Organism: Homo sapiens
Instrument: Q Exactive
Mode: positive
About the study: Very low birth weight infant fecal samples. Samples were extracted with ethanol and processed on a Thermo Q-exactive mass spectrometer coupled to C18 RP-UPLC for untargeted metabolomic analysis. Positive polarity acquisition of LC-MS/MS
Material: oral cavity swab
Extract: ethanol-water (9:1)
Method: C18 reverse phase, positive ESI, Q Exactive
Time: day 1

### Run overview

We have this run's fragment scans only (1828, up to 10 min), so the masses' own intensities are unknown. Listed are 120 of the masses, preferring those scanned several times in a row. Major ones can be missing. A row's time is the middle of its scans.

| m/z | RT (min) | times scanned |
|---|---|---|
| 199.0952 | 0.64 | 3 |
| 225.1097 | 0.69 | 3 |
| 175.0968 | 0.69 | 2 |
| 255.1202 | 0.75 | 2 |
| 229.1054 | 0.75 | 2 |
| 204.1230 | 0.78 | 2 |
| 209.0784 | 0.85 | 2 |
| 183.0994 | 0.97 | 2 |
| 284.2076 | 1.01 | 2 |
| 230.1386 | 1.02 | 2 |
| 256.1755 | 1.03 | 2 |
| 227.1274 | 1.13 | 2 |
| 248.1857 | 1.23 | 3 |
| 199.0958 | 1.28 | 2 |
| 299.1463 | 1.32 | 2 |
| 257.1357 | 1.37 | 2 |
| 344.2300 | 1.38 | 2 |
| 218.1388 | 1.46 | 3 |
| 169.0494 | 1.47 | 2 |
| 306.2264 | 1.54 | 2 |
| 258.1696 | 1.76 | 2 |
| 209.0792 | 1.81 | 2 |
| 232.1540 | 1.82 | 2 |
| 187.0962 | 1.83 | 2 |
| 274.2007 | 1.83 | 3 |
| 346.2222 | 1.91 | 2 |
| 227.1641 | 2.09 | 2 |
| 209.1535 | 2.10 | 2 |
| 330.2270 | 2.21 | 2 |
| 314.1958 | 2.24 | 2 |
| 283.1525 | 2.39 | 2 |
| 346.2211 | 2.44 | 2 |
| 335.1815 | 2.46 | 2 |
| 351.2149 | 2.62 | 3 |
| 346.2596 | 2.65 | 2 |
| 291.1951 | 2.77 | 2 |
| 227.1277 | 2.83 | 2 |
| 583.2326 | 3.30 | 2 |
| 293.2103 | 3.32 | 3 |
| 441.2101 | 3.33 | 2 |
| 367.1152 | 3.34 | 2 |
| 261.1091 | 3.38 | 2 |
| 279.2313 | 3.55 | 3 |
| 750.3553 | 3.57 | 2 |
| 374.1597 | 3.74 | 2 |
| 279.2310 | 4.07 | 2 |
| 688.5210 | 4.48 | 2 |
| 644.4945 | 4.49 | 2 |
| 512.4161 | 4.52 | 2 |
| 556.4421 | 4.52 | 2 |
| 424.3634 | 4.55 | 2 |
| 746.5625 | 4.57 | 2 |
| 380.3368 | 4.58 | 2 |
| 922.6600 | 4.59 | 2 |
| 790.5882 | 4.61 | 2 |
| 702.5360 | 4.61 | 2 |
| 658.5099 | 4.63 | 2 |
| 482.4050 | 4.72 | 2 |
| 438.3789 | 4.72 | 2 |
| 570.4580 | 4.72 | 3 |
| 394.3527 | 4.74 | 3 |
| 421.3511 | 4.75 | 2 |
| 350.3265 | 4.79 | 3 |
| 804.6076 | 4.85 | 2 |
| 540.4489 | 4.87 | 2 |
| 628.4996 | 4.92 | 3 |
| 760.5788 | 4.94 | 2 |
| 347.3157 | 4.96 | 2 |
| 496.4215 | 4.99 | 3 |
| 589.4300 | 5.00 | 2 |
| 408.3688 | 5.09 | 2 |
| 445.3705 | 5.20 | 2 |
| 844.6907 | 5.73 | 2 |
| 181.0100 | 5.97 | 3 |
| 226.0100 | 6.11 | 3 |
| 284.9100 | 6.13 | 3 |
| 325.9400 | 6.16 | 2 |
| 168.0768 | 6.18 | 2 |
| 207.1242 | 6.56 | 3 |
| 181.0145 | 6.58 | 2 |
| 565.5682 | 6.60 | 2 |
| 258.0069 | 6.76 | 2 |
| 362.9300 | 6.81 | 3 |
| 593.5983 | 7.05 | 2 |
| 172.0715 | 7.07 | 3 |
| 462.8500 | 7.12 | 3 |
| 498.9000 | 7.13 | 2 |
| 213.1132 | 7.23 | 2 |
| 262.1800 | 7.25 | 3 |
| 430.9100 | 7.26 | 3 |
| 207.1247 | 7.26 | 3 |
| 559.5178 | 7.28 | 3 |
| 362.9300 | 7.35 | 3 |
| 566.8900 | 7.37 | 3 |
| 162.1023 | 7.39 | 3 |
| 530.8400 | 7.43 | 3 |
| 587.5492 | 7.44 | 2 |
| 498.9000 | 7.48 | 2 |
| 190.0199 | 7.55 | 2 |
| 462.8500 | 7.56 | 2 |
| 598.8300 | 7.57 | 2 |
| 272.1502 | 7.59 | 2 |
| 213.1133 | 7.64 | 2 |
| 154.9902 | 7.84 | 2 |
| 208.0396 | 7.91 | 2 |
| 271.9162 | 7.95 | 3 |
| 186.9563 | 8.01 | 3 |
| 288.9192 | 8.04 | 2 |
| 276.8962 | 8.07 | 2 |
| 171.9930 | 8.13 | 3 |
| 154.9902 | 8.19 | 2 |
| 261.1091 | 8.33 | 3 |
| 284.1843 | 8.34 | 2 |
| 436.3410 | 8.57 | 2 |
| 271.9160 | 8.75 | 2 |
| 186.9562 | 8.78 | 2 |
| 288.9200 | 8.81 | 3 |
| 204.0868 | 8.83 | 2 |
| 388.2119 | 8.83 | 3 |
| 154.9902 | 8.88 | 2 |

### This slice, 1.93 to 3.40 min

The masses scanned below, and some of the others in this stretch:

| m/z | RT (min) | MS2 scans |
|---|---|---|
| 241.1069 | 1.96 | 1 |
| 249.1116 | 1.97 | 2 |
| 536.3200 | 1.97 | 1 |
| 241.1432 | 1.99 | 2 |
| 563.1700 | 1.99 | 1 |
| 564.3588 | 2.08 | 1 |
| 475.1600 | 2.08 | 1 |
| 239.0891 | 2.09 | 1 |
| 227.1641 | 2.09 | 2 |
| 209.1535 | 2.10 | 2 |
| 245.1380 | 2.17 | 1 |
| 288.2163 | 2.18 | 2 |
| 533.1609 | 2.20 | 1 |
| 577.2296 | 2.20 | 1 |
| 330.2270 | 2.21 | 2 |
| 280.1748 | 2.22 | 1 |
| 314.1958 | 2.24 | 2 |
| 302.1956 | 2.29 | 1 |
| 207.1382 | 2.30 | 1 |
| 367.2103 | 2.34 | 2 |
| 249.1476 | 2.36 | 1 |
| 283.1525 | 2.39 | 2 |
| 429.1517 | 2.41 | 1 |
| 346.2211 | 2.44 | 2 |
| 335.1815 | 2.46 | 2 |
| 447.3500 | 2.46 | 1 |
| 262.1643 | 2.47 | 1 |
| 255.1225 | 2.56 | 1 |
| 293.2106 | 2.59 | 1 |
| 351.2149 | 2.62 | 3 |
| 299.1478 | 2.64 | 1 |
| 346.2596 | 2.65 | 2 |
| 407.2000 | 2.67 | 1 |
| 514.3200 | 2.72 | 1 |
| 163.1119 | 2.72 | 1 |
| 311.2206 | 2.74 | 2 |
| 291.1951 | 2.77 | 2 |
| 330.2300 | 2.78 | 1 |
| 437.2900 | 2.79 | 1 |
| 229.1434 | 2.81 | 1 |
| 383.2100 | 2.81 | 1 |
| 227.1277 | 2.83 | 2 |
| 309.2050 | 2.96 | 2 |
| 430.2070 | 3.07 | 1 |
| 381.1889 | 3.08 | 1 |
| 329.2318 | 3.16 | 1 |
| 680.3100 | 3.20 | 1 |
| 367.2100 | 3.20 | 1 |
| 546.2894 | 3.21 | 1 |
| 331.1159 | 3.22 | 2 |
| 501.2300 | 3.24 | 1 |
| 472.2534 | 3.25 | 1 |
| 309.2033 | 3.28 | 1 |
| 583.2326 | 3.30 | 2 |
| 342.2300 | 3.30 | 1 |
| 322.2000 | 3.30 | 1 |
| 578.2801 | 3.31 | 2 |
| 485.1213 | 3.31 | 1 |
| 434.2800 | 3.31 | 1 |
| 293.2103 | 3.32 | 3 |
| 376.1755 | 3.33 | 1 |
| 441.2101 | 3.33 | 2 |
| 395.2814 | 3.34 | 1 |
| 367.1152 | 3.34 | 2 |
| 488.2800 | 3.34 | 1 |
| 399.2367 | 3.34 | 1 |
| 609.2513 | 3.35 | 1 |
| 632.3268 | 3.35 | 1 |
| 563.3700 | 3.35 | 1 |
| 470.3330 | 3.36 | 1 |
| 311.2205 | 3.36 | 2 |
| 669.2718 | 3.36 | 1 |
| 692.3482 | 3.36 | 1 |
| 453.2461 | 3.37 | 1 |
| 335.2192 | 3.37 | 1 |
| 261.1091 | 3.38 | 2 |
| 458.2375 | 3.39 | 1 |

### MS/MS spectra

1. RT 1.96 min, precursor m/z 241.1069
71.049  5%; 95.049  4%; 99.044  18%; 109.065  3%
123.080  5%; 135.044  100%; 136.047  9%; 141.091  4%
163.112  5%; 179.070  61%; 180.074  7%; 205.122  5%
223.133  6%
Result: Ion C12H17O5+, likely [M+H]+ of C12H16O5; structure open. Class: Benzene and substituted derivatives.
Annotated peaks:
71.049 = C4H7O+ (loss of C8H10O4)
95.049 = C6H7O+ (loss of C6H10O4)
99.044 = C5H7O2+ (loss of C7H10O3)
123.080 = C8H11O+ (loss of C4H6O4)
135.044 = C8H7O2+ (loss of C4H10O3)
141.091 = C8H13O2+ (loss of C4H4O3)
163.112 = C11H15O+ (loss of CH2O4)
179.070 = C10H11O3+ (loss of C2H6O2)

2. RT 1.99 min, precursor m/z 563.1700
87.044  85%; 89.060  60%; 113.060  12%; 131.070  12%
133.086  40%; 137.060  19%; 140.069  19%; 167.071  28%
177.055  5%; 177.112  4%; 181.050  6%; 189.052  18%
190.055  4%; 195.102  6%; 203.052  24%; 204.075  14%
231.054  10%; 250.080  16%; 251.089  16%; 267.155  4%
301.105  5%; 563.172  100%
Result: Ion formula probably C25H32NaO13+. The call may need more than this one scan.
Annotated peaks:
87.044 = C4H7O2+
89.060 = C4H9O2+
113.060 = C6H9O2+
131.070 = C6H11O3+
133.086 = C6H13O3+
137.060 = C8H9O2+
167.071 = C9H11O3+
177.055 = C10H9O3+
177.112 = C8H17O4+
181.050 = C9H9O4+
189.052 = C9H10NaO3+
195.102 = C11H15O3+
203.052 = C6H12NaO6+
204.075 = C10H13NaO3+•
250.080 = C11H15NaO5+•
251.089 = C11H16NaO5+
563.172 = precursor

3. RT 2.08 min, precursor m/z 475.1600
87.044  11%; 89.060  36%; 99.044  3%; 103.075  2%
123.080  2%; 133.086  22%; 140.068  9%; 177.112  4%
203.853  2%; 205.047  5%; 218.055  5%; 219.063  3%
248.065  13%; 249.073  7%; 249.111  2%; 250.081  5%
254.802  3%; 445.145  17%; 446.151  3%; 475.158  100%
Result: Ion formula probably C24H27O10+. The call may need more than this one scan.
Annotated peaks:
87.044 = C4H7O2+
89.060 = C4H9O2+
99.044 = C5H7O2+
103.075 = C5H11O2+
123.080 = C8H11O+
133.086 = C6H13O3+
177.112 = C8H17O4+
249.111 = C14H17O4+
475.158 = precursor

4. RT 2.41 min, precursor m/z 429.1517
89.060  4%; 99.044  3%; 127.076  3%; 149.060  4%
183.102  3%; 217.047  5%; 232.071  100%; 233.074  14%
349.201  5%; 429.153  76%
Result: Ion C21H26NaO8+, likely [M+Na]+ of C21H26O8; structure open.
Annotated peaks:
89.060 = C4H9O2+
149.060 = C9H9O2+
217.047 = C10H10NaO4+
232.071 = C11H13NaO4+•
429.153 = precursor
Structure candidates for C21H26O8 [M+Na]+, most likely first:
COc1cc(C(O)C(CO)Oc2c(OC)cc(C=CCO)cc2OC)ccc1O (0.15)
other (0.85)

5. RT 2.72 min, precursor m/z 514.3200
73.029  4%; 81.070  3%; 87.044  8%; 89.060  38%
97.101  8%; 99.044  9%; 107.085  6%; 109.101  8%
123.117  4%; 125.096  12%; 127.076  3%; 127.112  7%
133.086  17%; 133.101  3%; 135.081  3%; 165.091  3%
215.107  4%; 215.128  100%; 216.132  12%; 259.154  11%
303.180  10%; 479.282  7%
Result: Ion C23H48NO11+, likely [M+NH4]+ of C23H44O11; structure open.
Annotated peaks:
87.044 = C4H7O2+
89.060 = C4H9O2+
97.101 = C7H13+
99.044 = C5H7O2+
107.085 = C8H11+
109.101 = C8H13+
125.096 = C8H13O+
127.112 = C8H15O+
133.086 = C6H13O3+
215.128 = C11H19O4+
259.154 = C13H23O5+

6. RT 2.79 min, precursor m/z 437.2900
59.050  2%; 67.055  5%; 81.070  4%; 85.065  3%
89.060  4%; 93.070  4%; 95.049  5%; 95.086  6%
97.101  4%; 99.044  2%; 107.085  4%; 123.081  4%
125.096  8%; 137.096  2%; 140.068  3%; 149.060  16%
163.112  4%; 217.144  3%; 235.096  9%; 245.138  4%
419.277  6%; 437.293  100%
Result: Ion formula probably C25H41O6+.
Annotated peaks:
59.050 = C3H7O+
67.055 = C5H7+
81.070 = C6H9+
85.065 = C5H9O+
93.070 = C7H9+
95.049 = C6H7O+
95.086 = C7H11+
97.101 = C7H13+
99.044 = C5H7O2+
107.085 = C8H11+
123.081 = C8H11O+
125.096 = C8H13O+
137.096 = C9H13O+
149.060 = C9H9O2+
163.112 = C11H15O+
217.144 = C11H21O4+
235.096 = C13H15O4+
245.138 = C12H21O5+ (loss of C13H20O)
419.277 = C25H39O5+ (loss of H2O)
437.293 = precursor

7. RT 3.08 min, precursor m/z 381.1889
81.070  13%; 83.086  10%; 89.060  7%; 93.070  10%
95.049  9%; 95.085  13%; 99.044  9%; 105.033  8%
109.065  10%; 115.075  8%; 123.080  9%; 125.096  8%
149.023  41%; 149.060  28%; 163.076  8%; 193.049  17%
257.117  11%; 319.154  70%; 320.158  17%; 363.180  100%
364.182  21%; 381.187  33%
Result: Ion formula probably C20H29O7+. The call may need more than this one scan.
Annotated peaks:
81.070 = C6H9+
83.086 = C6H11+
89.060 = C4H9O2+
93.070 = C7H9+
95.049 = C6H7O+
95.085 = C7H11+
99.044 = C5H7O2+
105.033 = C7H5O+
109.065 = C7H9O+
115.075 = C6H11O2+
123.080 = C8H11O+
125.096 = C8H13O+
149.023 = C8H5O3+
149.060 = C9H9O2+
163.076 = C10H11O2+
193.049 = C10H9O4+ (loss of C10H20O3)
319.154 = C18H23O5+ (loss of C2H6O2)
363.180 = C20H27O6+ (loss of H2O)
381.187 = precursor

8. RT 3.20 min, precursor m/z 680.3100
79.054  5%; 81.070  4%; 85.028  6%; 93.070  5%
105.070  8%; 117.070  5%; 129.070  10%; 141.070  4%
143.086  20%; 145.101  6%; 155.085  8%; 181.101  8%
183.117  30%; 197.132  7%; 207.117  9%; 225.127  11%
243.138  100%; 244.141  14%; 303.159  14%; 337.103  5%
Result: Small ions: 155.085 C12H11+, 145.101 C11H13+, 143.086 C11H11+, 129.070 C10H9+, 117.070 C9H9+, 105.070 C8H9+, 85.028 C4H5O2+. No confident formula. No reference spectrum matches.

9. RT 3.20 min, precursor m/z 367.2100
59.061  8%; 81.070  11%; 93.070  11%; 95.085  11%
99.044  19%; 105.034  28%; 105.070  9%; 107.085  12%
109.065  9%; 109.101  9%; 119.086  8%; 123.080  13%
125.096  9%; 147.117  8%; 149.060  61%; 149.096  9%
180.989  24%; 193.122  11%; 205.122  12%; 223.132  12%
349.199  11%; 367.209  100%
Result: Ion C20H31O6+, likely [M+H]+ of C20H30O6; structure open. A better scan would help confirm this.
Annotated peaks:
81.070 = C6H9+
93.070 = C7H9+
95.085 = C7H11+
99.044 = C5H7O2+
105.034 = C7H5O+
105.070 = C8H9+
107.085 = C8H11+
109.065 = C7H9O+
109.101 = C8H13+
119.086 = C9H11+
123.080 = C8H11O+
125.096 = C8H13O+
147.117 = C11H15+
149.060 = C9H9O2+
149.096 = C10H13O+
193.122 = C12H17O2+ (loss of C8H14O4)
205.122 = C13H17O2+ (loss of C7H14O4)
223.132 = C13H19O3+ (loss of C7H12O3)
349.199 = C20H29O5+ (loss of H2O)
367.209 = precursor

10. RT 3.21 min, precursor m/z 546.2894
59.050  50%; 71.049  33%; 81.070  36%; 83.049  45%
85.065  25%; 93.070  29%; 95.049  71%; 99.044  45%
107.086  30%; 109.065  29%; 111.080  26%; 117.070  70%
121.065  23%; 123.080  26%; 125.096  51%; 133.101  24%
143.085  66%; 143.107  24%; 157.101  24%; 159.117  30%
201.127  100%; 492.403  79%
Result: Small ions: 159.117 C12H15+, 157.101 C12H13+, 143.107 C8H15O2+, 143.085 C11H11+, 133.101 C10H13+, 117.070 C9H9+, 107.086 C8H11+, 93.070 C7H9+, 83.049 C5H7O+, 81.070 C6H9+, 71.049 C4H7O+, 59.050 C3H7O+. No confident formula. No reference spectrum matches.

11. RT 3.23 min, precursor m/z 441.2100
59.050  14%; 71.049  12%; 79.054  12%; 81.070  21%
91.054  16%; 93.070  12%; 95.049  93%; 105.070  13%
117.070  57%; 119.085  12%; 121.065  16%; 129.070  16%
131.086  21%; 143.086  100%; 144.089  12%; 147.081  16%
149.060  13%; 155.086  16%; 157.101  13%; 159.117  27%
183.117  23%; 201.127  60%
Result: Ion C22H33O9+, likely [M+H]+ of C22H32O9; structure open.
Annotated peaks:
59.050 = C3H7O+
71.049 = C4H7O+
79.054 = C6H7+
81.070 = C6H9+
91.054 = C7H7+
93.070 = C7H9+
95.049 = C6H7O+
105.070 = C8H9+
117.070 = C9H9+
119.085 = C9H11+
121.065 = C8H9O+
129.070 = C10H9+
131.086 = C10H11+
143.086 = C11H11+
147.081 = C10H11O+
149.060 = C9H9O2+
155.086 = C12H11+
157.101 = C12H13+
159.117 = C12H15+
183.117 = C14H15+
201.127 = C14H17O+

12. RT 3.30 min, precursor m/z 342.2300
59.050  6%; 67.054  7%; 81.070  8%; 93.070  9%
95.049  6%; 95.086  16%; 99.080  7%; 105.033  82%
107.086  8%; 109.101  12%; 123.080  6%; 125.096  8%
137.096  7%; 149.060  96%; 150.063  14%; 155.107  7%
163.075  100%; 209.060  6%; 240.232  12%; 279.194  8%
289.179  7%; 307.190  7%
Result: Small ions: 109.101 C8H13+, 107.086 C8H11+, 95.086 C7H11+, 93.070 C7H9+, 81.070 C6H9+, 67.054 C5H7+, 59.050 C3H7O+. No confident formula. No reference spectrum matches.

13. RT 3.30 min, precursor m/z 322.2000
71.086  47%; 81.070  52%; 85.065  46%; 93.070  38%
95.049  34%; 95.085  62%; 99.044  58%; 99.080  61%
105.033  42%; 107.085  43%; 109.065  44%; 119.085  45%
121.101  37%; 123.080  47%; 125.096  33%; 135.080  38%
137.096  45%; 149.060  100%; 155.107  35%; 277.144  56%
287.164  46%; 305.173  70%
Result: Ion formula probably C18H28NO4+. The call may need more than this one scan.
Annotated peaks:
71.086 = C5H11+
81.070 = C6H9+
85.065 = C5H9O+
93.070 = C7H9+
95.049 = C6H7O+
95.085 = C7H11+
99.044 = C5H7O2+
99.080 = C6H11O+
105.033 = C7H5O+
107.085 = C8H11+
109.065 = C7H9O+
119.085 = C9H11+
121.101 = C9H13+
123.080 = C8H11O+ (loss of C10H17NO3)
125.096 = C8H13O+ (loss of C10H15NO3)
135.080 = C9H11O+ (loss of C9H17NO3)
137.096 = C9H13O+ (loss of C9H15NO3)
149.060 = C9H9O2+ (loss of C9H19NO2)
155.107 = C9H15O2+ (loss of C9H13NO2)
277.144 = C16H21O4+ (loss of C2H7N)
287.164 = C18H23O3+ (loss of H2O + NH3)
305.173 = C18H25O4+ (loss of NH3)

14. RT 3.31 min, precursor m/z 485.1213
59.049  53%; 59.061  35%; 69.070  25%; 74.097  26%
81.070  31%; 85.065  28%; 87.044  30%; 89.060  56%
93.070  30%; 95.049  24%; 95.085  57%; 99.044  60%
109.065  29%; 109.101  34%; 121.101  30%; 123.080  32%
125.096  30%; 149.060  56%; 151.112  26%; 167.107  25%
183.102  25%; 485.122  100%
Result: Ion C23H26KO9+, likely [M+K]+ of C23H26O9; structure open.
Annotated peaks:
59.049 = C3H7O+
69.070 = C5H9+
81.070 = C6H9+
85.065 = C5H9O+
87.044 = C4H7O2+
89.060 = C4H9O2+
93.070 = C7H9+
95.049 = C6H7O+
95.085 = C7H11+
99.044 = C5H7O2+
109.065 = C7H9O+
109.101 = C8H13+
121.101 = C9H13+
123.080 = C8H11O+
125.096 = C8H13O+
149.060 = C9H9O2+
151.112 = C10H15O+
167.107 = C10H15O2+
183.102 = C10H15O3+
485.122 = precursor

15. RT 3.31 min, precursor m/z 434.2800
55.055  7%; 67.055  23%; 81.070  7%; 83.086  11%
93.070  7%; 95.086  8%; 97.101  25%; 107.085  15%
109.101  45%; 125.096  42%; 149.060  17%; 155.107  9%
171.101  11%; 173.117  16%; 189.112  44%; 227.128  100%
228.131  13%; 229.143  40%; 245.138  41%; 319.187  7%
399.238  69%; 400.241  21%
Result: Small ions: 109.101 C8H13+, 107.085 C8H11+, 97.101 C7H13+, 95.086 C7H11+, 93.070 C7H9+, 83.086 C6H11+, 81.070 C6H9+, 67.055 C5H7+, 55.055 C4H7+. No confident formula. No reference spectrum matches.

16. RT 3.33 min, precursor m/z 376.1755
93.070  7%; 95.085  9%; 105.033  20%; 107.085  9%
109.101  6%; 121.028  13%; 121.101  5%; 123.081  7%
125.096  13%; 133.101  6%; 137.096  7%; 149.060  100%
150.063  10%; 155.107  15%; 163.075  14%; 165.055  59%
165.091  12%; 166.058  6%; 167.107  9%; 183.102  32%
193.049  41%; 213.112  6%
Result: Ion formula probably C20H26NO6+. A better scan would help confirm this.
Annotated peaks:
93.070 = C7H9+
95.085 = C7H11+
105.033 = C7H5O+
107.085 = C8H11+
109.101 = C8H13+
121.028 = C7H5O2+
121.101 = C9H13+
123.081 = C8H11O+
125.096 = C8H13O+
133.101 = C10H13+
137.096 = C9H13O+
149.060 = C9H9O2+
155.107 = C9H15O2+
163.075 = C10H11O2+
165.055 = C9H9O3+
165.091 = C10H13O2+
167.107 = C10H15O2+
183.102 = C10H15O3+ (loss of C10H11NO3)
193.049 = C10H9O4+ (loss of C10H17NO2)
213.112 = C11H17O4+ (loss of C9H9NO2)

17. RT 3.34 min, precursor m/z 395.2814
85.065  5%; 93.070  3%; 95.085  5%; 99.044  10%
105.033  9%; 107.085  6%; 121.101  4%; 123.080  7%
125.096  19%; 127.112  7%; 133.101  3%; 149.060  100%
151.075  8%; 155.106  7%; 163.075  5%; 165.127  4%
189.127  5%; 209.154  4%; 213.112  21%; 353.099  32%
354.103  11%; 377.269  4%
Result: Ion formula probably C23H39O5+. A better scan would help confirm this.
Annotated peaks:
85.065 = C5H9O+
95.085 = C7H11+
99.044 = C5H7O2+
105.033 = C7H5O+
107.085 = C8H11+
121.101 = C9H13+
123.080 = C8H11O+
125.096 = C8H13O+
127.112 = C8H15O+
149.060 = C9H9O2+
151.075 = C9H11O2+
155.106 = C9H15O2+
163.075 = C10H11O2+
165.127 = C11H17O+
189.127 = C13H17O+
209.154 = C13H21O2+ (loss of C10H18O3)
213.112 = C11H17O4+ (loss of C12H22O)

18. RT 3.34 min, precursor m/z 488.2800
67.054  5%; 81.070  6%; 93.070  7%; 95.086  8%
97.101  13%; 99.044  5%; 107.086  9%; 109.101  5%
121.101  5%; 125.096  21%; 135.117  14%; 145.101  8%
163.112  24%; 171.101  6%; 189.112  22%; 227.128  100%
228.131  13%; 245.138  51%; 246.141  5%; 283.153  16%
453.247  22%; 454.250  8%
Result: Small ions: 145.101 C11H13+, 135.117 C10H15+, 121.101 C9H13+, 107.086 C8H11+, 97.101 C7H13+, 95.086 C7H11+, 93.070 C7H9+, 81.070 C6H9+, 67.054 C5H7+. No confident formula. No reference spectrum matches.

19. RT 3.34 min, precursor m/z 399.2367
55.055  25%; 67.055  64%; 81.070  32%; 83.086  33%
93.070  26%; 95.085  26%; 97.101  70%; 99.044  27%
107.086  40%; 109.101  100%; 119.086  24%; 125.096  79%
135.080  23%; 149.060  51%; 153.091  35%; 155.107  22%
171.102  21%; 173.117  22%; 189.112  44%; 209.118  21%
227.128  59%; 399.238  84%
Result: Ion formula probably C21H35O7+. A better scan would help confirm this.
Annotated peaks:
55.055 = C4H7+
67.055 = C5H7+
81.070 = C6H9+
83.086 = C6H11+
93.070 = C7H9+
95.085 = C7H11+
97.101 = C7H13+
99.044 = C5H7O2+
107.086 = C8H11+
109.101 = C8H13+
119.086 = C9H11+
125.096 = C8H13O+
135.080 = C9H11O+
149.060 = C9H9O2+
153.091 = C9H13O2+
155.107 = C9H15O2+
171.102 = C9H15O3+
173.117 = C9H17O3+
189.112 = C9H17O4+
209.118 = C12H17O3+ (loss of C9H18O4)
227.128 = C12H19O4+ (loss of C9H16O3)
399.238 = precursor

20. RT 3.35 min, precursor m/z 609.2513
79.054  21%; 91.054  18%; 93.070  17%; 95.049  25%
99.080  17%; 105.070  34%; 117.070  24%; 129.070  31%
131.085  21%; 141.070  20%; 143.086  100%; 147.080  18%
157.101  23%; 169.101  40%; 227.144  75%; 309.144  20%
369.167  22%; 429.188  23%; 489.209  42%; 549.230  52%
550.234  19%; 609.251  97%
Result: Ion C28H42NaO13+, likely [M+Na]+ of C28H42O13; structure open.
Annotated peaks:
79.054 = C6H7+
91.054 = C7H7+
93.070 = C7H9+
95.049 = C6H7O+
99.080 = C6H11O+
105.070 = C8H9+
117.070 = C9H9+
129.070 = C10H9+
131.085 = C10H11+
141.070 = C11H9+
143.086 = C11H11+
147.080 = C10H11O+
157.101 = C12H13+
169.101 = C13H13+
227.144 = C16H19O+
309.144 = C18H22NaO3+
369.167 = C20H26NaO5+
429.188 = C22H30NaO7+ (loss of C6H12O6)
549.230 = C26H38NaO11+ (loss of C2H4O2)
609.251 = precursor

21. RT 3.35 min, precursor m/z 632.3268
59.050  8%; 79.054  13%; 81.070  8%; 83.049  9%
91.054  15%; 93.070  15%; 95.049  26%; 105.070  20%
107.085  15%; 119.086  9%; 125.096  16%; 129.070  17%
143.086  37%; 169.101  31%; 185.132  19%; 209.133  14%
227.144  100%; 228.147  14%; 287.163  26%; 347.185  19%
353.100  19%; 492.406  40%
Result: Ion C30H50NO13+, likely [M+NH4]+ of C30H46O13; structure open.
Annotated peaks:
59.050 = C3H7O+
79.054 = C6H7+
81.070 = C6H9+
83.049 = C5H7O+
91.054 = C7H7+
93.070 = C7H9+
95.049 = C6H7O+
105.070 = C8H9+
107.085 = C8H11+
119.086 = C9H11+
125.096 = C8H13O+
129.070 = C10H9+
143.086 = C11H11+
169.101 = C13H13+
185.132 = C14H17+
209.133 = C16H17+
227.144 = C16H19O+
287.163 = C18H23O3+
347.185 = C20H27O5+

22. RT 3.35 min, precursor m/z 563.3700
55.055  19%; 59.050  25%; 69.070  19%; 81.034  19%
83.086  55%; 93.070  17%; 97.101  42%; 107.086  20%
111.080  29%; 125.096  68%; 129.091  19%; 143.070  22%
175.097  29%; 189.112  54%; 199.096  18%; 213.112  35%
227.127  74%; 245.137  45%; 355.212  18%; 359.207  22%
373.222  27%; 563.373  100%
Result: Small ions: 107.086 C8H11+, 97.101 C7H13+, 93.070 C7H9+, 83.086 C6H11+, 69.070 C5H9+, 59.050 C3H7O+, 55.055 C4H7+. Candidate ion formulas, none certain: C29H56O8P+ 0.33; C31H51N2O7+ 0.14. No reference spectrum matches.

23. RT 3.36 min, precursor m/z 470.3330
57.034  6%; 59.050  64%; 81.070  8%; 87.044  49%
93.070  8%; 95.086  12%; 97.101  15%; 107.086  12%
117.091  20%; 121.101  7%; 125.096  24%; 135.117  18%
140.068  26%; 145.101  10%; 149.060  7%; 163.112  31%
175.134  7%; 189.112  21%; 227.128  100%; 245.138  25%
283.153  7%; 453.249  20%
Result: Small ions: 145.101 C11H13+, 135.117 C10H15+, 121.101 C9H13+, 107.086 C8H11+, 97.101 C7H13+, 95.086 C7H11+, 93.070 C7H9+, 87.044 C4H7O2+, 81.070 C6H9+, 59.050 C3H7O+, 57.034 C3H5O+. Candidate ion formulas, none certain: C22H48NO9+ 0.28. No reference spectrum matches.

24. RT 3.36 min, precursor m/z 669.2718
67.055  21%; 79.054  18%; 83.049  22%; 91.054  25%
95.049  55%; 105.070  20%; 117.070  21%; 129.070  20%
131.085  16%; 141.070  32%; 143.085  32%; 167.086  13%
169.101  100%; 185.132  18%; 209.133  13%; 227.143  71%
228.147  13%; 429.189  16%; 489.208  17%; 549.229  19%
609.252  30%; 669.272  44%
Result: Ion C30H46NaO15+, likely [M+Na]+ of C30H46O15; structure open. This ion alone may not settle the call.
Annotated peaks:
67.055 = C5H7+
79.054 = C6H7+
83.049 = C5H7O+
91.054 = C7H7+
95.049 = C6H7O+
105.070 = C8H9+
117.070 = C9H9+
129.070 = C10H9+
131.085 = C10H11+
141.070 = C11H9+
143.085 = C11H11+
167.086 = C13H11+
169.101 = C13H13+
185.132 = C14H17+
209.133 = C16H17+
227.143 = C16H19O+
429.189 = C22H30NaO7+
489.208 = C24H34NaO9+ (loss of C6H12O6)
549.229 = C26H38NaO11+ (loss of C4H8O4)
609.252 = C28H42NaO13+ (loss of C2H4O2)
669.272 = precursor

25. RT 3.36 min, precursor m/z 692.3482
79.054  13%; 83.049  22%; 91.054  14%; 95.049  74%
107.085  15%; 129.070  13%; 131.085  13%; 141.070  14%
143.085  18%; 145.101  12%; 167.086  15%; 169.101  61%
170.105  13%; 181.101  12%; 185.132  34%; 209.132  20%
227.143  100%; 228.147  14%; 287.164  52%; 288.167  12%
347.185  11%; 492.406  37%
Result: Small ions: 169.101 C13H13+, 145.101 C11H13+, 143.085 C11H11+, 141.070 C11H9+, 131.085 C10H11+, 129.070 C10H9+, 107.085 C8H11+, 91.054 C7H7+, 83.049 C5H7O+, 79.054 C6H7+. No confident formula. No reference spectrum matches.

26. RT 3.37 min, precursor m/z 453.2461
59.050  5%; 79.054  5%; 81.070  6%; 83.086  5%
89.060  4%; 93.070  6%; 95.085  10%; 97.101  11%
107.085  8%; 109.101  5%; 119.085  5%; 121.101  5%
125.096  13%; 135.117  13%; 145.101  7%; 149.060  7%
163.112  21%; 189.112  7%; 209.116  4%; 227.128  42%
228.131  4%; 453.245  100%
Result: The ion at 227.128 would be the monomer if this is a proton-bound dimer. Small ions: 145.101 C11H13+, 135.117 C10H15+, 121.101 C9H13+, 119.085 C9H11+, 109.101 C8H13+, 107.085 C8H11+, 97.101 C7H13+, 95.085 C7H11+, 93.070 C7H9+, 89.060 C4H9O2+, 83.086 C6H11+, 81.070 C6H9+, 79.054 C6H7+, 59.050 C3H7O+. Candidate ion formulas, none certain: C24H37O8+ 0.19. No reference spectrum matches.

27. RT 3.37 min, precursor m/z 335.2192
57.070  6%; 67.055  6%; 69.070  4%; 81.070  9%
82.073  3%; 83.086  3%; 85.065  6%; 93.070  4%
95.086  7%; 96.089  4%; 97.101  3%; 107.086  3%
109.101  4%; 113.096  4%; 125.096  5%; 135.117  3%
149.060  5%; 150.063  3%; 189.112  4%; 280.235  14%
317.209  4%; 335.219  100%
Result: Ion formula probably C18H32NaO4+.
Annotated peaks:
57.070 = C4H9+
67.055 = C5H7+
69.070 = C5H9+
81.070 = C6H9+
83.086 = C6H11+
85.065 = C5H9O+
93.070 = C7H9+
95.086 = C7H11+
97.101 = C7H13+
107.086 = C8H11+
109.101 = C8H13+
113.096 = C7H13O+
125.096 = C8H13O+
135.117 = C10H15+
149.060 = C9H9O2+
189.112 = C9H17O4+ (loss of C9H15Na)
317.209 = C18H30NaO3+ (loss of H2O)
335.219 = precursor

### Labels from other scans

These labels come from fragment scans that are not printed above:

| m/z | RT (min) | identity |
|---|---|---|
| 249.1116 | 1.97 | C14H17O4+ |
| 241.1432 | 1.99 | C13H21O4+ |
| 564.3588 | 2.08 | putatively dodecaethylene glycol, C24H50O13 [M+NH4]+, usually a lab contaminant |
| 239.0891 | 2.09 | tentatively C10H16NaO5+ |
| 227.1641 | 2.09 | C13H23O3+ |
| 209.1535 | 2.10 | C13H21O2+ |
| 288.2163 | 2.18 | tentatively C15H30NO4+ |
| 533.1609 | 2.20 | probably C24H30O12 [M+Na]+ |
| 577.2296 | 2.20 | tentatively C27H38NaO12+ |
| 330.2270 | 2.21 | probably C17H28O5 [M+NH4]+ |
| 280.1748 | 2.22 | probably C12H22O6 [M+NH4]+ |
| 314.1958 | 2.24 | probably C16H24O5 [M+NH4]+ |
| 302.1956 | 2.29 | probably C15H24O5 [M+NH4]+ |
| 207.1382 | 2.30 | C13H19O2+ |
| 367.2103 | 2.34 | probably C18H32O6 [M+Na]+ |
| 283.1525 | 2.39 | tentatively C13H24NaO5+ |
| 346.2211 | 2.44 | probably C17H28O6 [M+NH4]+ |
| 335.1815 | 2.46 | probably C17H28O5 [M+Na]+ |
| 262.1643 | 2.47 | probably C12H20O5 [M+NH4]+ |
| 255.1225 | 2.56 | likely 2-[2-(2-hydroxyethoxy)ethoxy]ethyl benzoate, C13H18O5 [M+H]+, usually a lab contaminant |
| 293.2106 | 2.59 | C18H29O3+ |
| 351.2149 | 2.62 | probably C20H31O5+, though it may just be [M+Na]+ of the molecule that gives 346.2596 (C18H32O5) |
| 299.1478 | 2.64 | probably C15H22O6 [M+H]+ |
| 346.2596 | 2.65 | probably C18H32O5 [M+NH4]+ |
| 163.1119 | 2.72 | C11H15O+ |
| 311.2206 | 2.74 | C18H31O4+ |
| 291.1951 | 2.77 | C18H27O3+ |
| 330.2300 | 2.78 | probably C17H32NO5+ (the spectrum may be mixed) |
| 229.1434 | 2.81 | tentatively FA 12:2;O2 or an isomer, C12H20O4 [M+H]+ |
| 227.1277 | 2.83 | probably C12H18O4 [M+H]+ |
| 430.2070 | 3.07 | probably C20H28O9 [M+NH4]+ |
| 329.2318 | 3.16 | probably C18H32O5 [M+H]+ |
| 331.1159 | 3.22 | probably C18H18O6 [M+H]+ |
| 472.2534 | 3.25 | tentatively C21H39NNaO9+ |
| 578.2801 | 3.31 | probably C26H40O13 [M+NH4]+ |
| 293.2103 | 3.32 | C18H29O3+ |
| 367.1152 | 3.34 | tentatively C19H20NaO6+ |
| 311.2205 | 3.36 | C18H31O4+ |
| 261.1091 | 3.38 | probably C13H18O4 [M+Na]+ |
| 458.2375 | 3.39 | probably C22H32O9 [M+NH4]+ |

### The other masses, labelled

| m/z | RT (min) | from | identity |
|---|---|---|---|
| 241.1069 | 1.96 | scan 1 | probably C12H16O5 [M+H]+ |
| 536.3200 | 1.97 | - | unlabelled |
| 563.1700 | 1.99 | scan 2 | tentatively C25H32NaO13+ |
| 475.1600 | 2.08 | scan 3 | tentatively C24H27O10+ |
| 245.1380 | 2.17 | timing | probably [M+H-H2O]+ of the molecule that gives 280.1748 (C12H22O6) |
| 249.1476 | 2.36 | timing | probably [M+H-2H2O]+ of the molecule that gives 302.1956 (C15H24O5) |
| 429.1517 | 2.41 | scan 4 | probably C21H26O8 [M+Na]+ |
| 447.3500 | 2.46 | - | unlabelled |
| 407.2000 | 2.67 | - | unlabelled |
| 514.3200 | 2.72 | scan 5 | probably C23H44O11 [M+NH4]+ |
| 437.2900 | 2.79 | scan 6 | tentatively C25H41O6+ |
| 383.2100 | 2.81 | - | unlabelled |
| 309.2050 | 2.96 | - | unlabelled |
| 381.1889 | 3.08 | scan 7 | tentatively C20H29O7+ |
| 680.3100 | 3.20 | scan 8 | unlabelled |
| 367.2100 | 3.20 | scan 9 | probably C20H30O6 [M+H]+ |
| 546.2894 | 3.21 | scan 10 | unlabelled |
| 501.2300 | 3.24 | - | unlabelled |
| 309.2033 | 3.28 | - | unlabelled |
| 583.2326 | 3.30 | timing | probably [M+Na]+ of the molecule that gives 578.2801 (C26H40O13) |
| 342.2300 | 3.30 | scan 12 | unlabelled |
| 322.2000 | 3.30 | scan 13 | tentatively C18H28NO4+ |
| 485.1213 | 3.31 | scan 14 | probably C23H26O9 [M+K]+ |
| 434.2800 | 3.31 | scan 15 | unlabelled |
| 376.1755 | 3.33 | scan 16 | tentatively C20H26NO6+ |
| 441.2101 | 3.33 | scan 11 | probably C22H32O9 [M+H]+ |
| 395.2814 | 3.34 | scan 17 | tentatively C23H39O5+ |
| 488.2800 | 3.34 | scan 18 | unlabelled |
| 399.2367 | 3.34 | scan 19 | tentatively C21H35O7+ |
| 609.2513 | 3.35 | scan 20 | probably C28H42O13 [M+Na]+ |
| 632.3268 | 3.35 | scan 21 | probably C30H46O13 [M+NH4]+ |
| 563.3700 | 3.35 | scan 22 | unlabelled |
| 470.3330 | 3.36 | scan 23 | unlabelled |
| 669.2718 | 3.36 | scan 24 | probably C30H46O15 [M+Na]+ |
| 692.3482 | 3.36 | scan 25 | unlabelled |
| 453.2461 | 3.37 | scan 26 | unlabelled |
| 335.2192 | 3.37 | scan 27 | tentatively C18H32NaO4+ |

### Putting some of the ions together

- At 2.22 min, 2 masses probably come from one molecule, C12H22O6: 280.1748 [M+NH4]+ and 245.1380 [M+H-H2O]+.
- At 2.29 min, 2 masses probably come from one molecule, C15H24O5: 302.1956 [M+NH4]+ and 249.1476 [M+H-2H2O]+.
- At 3.31 min, 2 masses probably come from one molecule, C26H40O13: 578.2801 [M+NH4]+ and 583.2326 [M+Na]+.